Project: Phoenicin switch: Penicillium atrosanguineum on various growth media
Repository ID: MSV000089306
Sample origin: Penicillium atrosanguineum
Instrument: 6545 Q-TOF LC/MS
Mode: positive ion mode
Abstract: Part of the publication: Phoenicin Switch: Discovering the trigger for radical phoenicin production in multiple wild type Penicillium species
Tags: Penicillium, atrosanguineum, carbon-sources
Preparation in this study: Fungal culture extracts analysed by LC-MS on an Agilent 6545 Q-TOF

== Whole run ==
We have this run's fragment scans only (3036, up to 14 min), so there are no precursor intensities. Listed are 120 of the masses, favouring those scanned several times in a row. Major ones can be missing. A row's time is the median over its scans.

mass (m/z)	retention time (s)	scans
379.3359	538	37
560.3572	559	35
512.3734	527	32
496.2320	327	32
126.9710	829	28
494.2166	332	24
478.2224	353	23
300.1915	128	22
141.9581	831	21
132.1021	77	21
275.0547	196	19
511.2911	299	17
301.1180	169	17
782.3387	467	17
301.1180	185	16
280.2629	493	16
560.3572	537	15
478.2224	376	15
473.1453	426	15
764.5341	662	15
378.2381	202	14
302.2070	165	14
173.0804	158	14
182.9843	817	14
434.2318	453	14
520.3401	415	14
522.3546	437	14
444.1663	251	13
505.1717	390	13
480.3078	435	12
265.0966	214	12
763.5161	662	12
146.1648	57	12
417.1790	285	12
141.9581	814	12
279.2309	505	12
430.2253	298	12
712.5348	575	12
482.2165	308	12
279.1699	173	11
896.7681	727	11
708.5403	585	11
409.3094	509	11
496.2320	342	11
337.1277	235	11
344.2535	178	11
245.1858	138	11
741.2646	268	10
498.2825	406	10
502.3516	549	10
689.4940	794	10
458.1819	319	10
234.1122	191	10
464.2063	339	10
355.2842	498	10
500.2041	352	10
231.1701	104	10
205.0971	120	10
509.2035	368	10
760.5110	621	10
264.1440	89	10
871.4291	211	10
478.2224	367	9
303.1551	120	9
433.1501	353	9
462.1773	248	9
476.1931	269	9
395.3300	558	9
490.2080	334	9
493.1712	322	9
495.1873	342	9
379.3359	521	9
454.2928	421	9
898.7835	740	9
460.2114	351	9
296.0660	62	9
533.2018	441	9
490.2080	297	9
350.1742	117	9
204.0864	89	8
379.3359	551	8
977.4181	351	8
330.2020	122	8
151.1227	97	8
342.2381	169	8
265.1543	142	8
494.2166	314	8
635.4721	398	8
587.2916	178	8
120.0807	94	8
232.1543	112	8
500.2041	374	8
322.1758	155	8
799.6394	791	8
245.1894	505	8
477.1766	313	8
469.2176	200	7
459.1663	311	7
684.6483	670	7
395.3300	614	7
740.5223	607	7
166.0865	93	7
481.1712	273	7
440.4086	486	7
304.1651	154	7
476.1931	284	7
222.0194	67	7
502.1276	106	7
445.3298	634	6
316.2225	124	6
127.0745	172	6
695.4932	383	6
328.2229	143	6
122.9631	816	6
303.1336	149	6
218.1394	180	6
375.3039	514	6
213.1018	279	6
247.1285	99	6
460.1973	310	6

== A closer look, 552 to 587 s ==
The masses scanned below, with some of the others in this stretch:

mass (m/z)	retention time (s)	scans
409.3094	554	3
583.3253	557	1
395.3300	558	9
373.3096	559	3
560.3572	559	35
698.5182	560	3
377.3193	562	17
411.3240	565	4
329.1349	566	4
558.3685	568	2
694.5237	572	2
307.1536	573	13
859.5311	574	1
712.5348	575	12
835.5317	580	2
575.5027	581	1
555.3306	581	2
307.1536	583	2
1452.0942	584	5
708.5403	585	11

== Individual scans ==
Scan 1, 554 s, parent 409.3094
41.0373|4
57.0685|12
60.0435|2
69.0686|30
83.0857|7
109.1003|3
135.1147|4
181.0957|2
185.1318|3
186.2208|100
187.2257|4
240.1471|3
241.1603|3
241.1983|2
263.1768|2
Ion formula probably C28H41O2+. May be an in-source fragment. Some main peaks are unassigned, so the spectrum may be mixed.

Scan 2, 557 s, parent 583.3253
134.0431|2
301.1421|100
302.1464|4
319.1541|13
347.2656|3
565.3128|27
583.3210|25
Ion formula probably C34H47O8+. Estimated probability 0.70.
Annotated peaks:
- 301.1421: C18H21O4+
- 319.1541: C18H23O5+
- 565.3128: C34H45O7+ (H2O lost)
- 583.3210: C34H47O8+ precursor
Chance of each structure for C34H46O8 [M+H]+:
- CC(C)C(=O)Oc1ccc(CC(C)C(C)Cc2ccc(OC(=O)C(C)C)c(OC(=O)C(C)C)c2)cc1OC(=O)C(C)C (37%)
- CCCC(=O)Oc1ccc(CC(C)C(C)Cc2ccc(OC(=O)CCC)c(OC(=O)CCC)c2)cc1OC(=O)CCC (8%)
- none of these (55%)

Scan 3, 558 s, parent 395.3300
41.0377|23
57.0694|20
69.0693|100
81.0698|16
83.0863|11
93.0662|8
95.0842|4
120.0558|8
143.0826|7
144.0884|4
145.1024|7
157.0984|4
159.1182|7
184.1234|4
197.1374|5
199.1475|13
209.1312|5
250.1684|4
C28H43O+; most likely C28H42O as [M+H]+. No structure assigned. This scan alone may not settle the call. Estimated probability 0.72.
Annotated peaks:
- 41.0377: C3H5+
- 57.0694: C4H9+
- 69.0693: C5H9+
- 81.0698: C6H9+
- 83.0863: C6H11+
- 199.1475: C15H19+
Chance of each structure:
- dehydroergosterol, CC(C)C(C)C=CC(C)C1CCC2C3=CC=C4CC(O)CCC4(C)C3=CCC21C as [M+H]+ (31%)
- CC(C)C(C)C=CC(C)C1CCC2C3=C(C(O)CC21C)C1(C)CCC(O)CC1=CC3 as [M+H-H2O]+ (10%)
- Ergosta-4,6,8,22E-tetraen-11beta-OL, CC(C)C(C)C=CC(C)C1CCC2C3=C(C(O)CC21C)C1(C)CCCC=C1C=C3 as [M+H]+ (3%)
- CC(C)C(C)C=CC(C)C1CCC2C3=CC=C4CC(OO)CCC4(C)C3CCC21C as [M+H-H2O]+ (3%)
- none of these (53%)

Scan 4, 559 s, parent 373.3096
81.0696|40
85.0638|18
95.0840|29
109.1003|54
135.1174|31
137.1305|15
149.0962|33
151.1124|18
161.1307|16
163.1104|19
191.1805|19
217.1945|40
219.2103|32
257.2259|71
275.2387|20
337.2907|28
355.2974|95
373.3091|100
Ion formula C25H41O2+; adduct and structure open. Estimated probability 0.96.
Annotated peaks:
- 81.0696: C6H9+
- 85.0638: C5H9O+
- 109.1003: C8H13+
- 135.1174: C10H15+
- 149.0962: C10H13O+
- 151.1124: C10H15O+
- 217.1945: C16H25+
- 219.2103: C16H27+
- 257.2259: C19H29+
- 373.3091: C25H41O2+ precursor

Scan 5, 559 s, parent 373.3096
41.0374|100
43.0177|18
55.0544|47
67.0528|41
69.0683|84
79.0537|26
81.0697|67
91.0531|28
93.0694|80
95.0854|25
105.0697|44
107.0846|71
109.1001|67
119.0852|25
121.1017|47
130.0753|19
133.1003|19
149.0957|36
C25H41O2+; most likely C25H40O2 as [M+H]+. No structure assigned. Estimated probability 0.81.
Annotated peaks:
- 43.0177: C2H3O+
- 55.0544: C4H7+
- 79.0537: C6H7+
- 81.0697: C6H9+
- 91.0531: C7H7+
- 93.0694: C7H9+
- 95.0854: C7H11+
- 105.0697: C8H9+
- 107.0846: C8H11+
- 109.1001: C8H13+
- 119.0852: C9H11+
- 121.1017: C9H13+
- 133.1003: C10H13+
- 149.0957: C10H13O+

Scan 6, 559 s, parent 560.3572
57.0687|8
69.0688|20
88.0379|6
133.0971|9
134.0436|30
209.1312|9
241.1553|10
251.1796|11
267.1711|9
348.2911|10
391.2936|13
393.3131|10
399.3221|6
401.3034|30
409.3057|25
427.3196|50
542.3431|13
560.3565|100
Ion formula probably C32H50NO7+.

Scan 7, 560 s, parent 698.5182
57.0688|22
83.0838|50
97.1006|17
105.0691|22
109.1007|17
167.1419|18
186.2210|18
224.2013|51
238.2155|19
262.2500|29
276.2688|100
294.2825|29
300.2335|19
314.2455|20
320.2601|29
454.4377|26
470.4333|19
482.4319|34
A weak lead: HexCer 33:3;O3, C39H71NO9, [M+H]+. This scan alone may not settle the call. Estimated probability 0.56.
Annotated peaks:
- 97.1006: C7H13+
- 105.0691: C8H9+
- 109.1007: C8H13+
- 186.2210: C12H28N+
- 224.2013: C14H26NO+
- 238.2155: C15H28NO+
- 276.2688: C19H34N+
- 470.4333: C32H56NO+

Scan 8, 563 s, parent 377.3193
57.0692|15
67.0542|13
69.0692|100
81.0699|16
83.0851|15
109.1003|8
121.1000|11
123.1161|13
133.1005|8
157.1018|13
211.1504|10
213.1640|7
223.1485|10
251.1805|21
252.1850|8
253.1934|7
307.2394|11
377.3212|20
C28H41+; most likely C28H44O2 as [M+H-2H2O]+. No structure assigned. Estimated probability 0.81.
Annotated peaks:
- 57.0692: C4H9+
- 67.0542: C5H7+
- 69.0692: C5H9+
- 81.0699: C6H9+
- 83.0851: C6H11+
- 109.1003: C8H13+
- 123.1161: C9H15+
- 133.1005: C10H13+
- 157.1018: C12H13+
- 213.1640: C16H21+
- 223.1485: C17H19+
- 377.3212: C28H41+ precursor
Chance of each structure for C28H44O2 [M+H-2H2O]+:
- 5,6-Epoxyergosterol, CC(C)C(C)C=CC(C)C1CCC2C3=CC4OC45CC(O)CCC5(C)C3CCC21C (10%)
- CC(C)C(C)C=CC(C)C1CCC2C3=CCC4(O)CC(O)CCC4(C)C3=CCC21C (in silico) (4%)
- CC(C)C(C)C=CC(C)C1CCC2C3=CC(O)C4=CC(O)CCC4(C)C3CCC21C (in silico) (4%)
- none of these (82%)

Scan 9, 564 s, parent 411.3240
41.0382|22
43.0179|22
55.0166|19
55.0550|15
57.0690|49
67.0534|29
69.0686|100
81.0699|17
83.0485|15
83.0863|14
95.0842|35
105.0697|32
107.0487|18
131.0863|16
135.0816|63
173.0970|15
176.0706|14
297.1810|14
Ion formula C28H43O2+; adduct and structure open. This scan alone may not settle the call.

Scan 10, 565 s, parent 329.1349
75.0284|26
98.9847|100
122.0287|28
C17H22NaO5+; most likely C17H22O5 as [M+Na]+. No structure assigned. Another ion of the same compound would help confirm this. Estimated probability 0.87.

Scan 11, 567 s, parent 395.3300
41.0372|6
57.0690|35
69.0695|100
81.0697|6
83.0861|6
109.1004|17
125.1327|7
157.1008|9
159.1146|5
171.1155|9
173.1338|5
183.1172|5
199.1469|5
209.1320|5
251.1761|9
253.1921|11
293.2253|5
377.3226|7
C28H43O+; most likely C28H42O as [M+H]+. No structure assigned. Estimated probability 0.74. Class: Steroids and steroid derivatives.
Annotated peaks:
- 57.0690: C4H9+
- 69.0695: C5H9+
- 81.0697: C6H9+
- 83.0861: C6H11+
- 109.1004: C8H13+
- 125.1327: C9H17+
- 157.1008: C12H13+
- 183.1172: C14H15+
- 209.1320: C16H17+
- 293.2253: C22H29+
Chance of each structure:
- CC(C)C(C)C=CC(C)C1CC=C2C3=C(CCC21C)C1(C)CCC(O)CC1=CC3 as [M+H]+ (17%)
- Cerevisterol, CC(C)C(C)C=CC(C)C1CCC2C3=CC(O)C4(O)CC(O)CCC4(C)C3CCC21C as [M+H-2H2O]+ (14%)
- none of these (69%)

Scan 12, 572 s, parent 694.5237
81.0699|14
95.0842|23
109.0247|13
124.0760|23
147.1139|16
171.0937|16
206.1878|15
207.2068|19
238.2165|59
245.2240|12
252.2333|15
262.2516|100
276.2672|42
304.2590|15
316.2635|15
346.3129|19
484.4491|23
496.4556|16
A weak lead: HexCer 34:4;O2, C40H71NO8, [M+H]+. Estimated probability 0.54.
Annotated peaks:
- 81.0699: C6H9+
- 124.0760: C7H10NO+
- 238.2165: C15H28NO+
- 262.2516: C18H32N+
- 276.2672: C19H34N+
- 316.2635: C21H34NO+
- 484.4491: C33H58NO+

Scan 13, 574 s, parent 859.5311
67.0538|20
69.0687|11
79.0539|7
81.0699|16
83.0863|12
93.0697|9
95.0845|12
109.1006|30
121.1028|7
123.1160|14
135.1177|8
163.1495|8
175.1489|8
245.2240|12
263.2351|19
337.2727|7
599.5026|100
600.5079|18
C45H80O13P+; most likely C45H79O13P as [M+H]+. No structure assigned. Estimated probability 0.74.
Annotated peaks:
- 67.0538: C5H7+
- 79.0539: C6H7+
- 81.0699: C6H9+
- 83.0863: C6H11+
- 93.0697: C7H9+
- 95.0845: C7H11+
- 109.1006: C8H13+
- 123.1160: C9H15+
- 135.1177: C10H15+
- 175.1489: C13H19+
- 337.2727: C21H37O3+
- 599.5026: C39H67O4+

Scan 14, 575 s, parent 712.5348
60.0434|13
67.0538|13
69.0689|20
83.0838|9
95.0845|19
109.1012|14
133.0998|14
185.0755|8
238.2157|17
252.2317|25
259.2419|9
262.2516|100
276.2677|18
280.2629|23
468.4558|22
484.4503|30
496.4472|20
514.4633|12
Likely the lipid HexCer 34:3;O3 (C40H73NO9, [M+H]+). Estimated probability 0.83.
Annotated peaks:
- 60.0434: C2H6NO+
- 67.0538: C5H7+
- 69.0689: C5H9+
- 95.0845: C7H11+
- 109.1012: C8H13+
- 238.2157: C15H28NO+
- 252.2317: C16H30NO+
- 259.2419: C19H31+
- 262.2516: C18H32N+
- 276.2677: C19H34N+
- 280.2629: C18H34NO+
- 468.4558: C33H58N+
- 484.4503: C33H58NO+
- 514.4633: C34H60NO2+

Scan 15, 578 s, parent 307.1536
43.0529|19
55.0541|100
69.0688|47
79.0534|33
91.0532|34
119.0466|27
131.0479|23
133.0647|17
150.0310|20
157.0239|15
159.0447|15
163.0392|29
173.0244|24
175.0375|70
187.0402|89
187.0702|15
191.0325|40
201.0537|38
Ion formula C17H23O5+; adduct and structure open. This scan alone may not settle the call.

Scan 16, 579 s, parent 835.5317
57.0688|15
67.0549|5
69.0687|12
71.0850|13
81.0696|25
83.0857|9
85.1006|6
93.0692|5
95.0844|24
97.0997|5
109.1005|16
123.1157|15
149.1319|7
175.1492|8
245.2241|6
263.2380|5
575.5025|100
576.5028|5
C43H80O13P+; most likely C43H79O13P as [M+H]+. No structure assigned. Estimated probability 0.74. Class: Glycerophospholipids.
Annotated peaks:
- 67.0549: C5H7+
- 71.0850: C5H11+
- 81.0696: C6H9+
- 83.0857: C6H11+
- 85.1006: C6H13+
- 93.0692: C7H9+
- 109.1005: C8H13+
- 123.1157: C9H15+
- 149.1319: C11H17+
- 575.5025: C37H67O4+

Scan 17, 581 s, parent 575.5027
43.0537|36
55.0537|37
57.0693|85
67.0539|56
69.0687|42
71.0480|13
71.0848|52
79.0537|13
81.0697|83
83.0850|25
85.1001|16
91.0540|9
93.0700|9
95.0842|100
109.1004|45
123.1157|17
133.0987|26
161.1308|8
Ion formula C37H67O4+; adduct and structure open. Estimated probability 1.00.
Annotated peaks:
- 43.0537: C3H7+
- 55.0537: C4H7+
- 57.0693: C4H9+
- 67.0539: C5H7+
- 71.0848: C5H11+
- 79.0537: C6H7+
- 81.0697: C6H9+
- 83.0850: C6H11+
- 91.0540: C7H7+
- 93.0700: C7H9+
- 109.1004: C8H13+
- 123.1157: C9H15+

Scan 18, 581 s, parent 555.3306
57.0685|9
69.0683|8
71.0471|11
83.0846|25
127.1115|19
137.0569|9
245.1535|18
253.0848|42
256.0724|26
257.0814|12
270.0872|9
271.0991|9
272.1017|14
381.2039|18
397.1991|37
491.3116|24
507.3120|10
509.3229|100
Ion formula probably C33H47O7+. Estimated probability 0.55.
Annotated peaks:
- 83.0846: C6H11+
- 127.1115: C8H15O+
- 245.1535: C16H21O2+
- 253.0848: C16H13O3+
- 256.0724: C15H12O4+•
- 257.0814: C15H13O4+
- 381.2039: C24H29O4+
- 397.1991: C24H29O5+
- 507.3120: C32H43O5+ (CH4O2 lost)

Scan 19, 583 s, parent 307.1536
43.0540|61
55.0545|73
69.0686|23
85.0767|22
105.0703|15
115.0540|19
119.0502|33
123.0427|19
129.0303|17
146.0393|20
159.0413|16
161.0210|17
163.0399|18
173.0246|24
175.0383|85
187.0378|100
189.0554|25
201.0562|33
Ion formula C17H23O5+; adduct and structure open. This scan alone may not settle the call.

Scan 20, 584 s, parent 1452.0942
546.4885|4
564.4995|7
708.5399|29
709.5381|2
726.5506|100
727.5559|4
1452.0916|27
Ion formula C82H151N2O18+; adduct and structure open. Another ion of the same compound would help confirm this. Some main peaks are unassigned, so the spectrum may be mixed.

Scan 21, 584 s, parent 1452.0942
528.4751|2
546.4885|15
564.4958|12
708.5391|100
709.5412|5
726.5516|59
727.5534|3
Ion formula C82H151N2O18+; adduct and structure open. Another ion of the same compound would help confirm this. Some main peaks are unassigned, so the spectrum may be mixed.

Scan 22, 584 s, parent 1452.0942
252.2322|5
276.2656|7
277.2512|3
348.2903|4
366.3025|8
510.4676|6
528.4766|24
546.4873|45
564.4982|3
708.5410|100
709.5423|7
Ion formula C82H151N2O18+; adduct and structure open. Another ion of the same compound would help confirm this. Some main peaks are unassigned, so the spectrum may be mixed.

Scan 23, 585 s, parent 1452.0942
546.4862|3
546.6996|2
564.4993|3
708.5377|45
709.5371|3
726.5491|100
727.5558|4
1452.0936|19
Ion formula C82H151N2O18+; adduct and structure open. Another ion of the same compound would help confirm this. Some main peaks are unassigned, so the spectrum may be mixed.

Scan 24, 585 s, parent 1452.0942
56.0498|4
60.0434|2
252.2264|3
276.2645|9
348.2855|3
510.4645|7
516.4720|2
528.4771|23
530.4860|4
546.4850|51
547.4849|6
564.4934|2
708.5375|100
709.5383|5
Ion formula C82H151N2O18+; adduct and structure open. Another ion of the same compound would help confirm this. Some main peaks are unassigned, so the spectrum may be mixed.

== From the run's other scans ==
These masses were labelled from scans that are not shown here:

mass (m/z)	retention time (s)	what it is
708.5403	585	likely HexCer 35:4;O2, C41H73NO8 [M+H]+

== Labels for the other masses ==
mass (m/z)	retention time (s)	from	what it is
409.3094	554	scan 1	tentatively C28H41O2+ (the spectrum may be mixed)
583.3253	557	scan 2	tentatively C34H47O8+
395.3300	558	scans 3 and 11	probably C28H42O [M+H]+
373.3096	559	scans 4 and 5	probably C25H40O2 [M+H]+
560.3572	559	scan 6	tentatively C32H50NO7+
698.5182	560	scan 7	tentatively HexCer 33:3;O3, C39H71NO9 [M+H]+
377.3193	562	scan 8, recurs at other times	probably C28H44O2 [M+H-2H2O]+ (perhaps background, or a peak's tail)
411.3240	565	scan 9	probably C28H43O2+
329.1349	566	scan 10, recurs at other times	probably C17H22O5 [M+Na]+ (perhaps background, or a peak's tail)
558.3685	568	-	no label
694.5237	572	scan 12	tentatively HexCer 34:4;O2, C40H71NO8 [M+H]+
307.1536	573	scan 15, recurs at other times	probably C17H23O5+ (perhaps background, or a peak's tail)
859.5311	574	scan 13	probably C45H79O13P [M+H]+
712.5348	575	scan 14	likely HexCer 34:3;O3, C40H73NO9 [M+H]+
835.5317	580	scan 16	probably C43H79O13P [M+H]+
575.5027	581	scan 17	C37H67O4+
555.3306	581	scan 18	tentatively C33H47O7+
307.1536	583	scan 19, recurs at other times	probably C17H23O5+ (perhaps background, or a peak's tail)
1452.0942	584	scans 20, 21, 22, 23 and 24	probably C82H151N2O18+ (the spectrum may be mixed)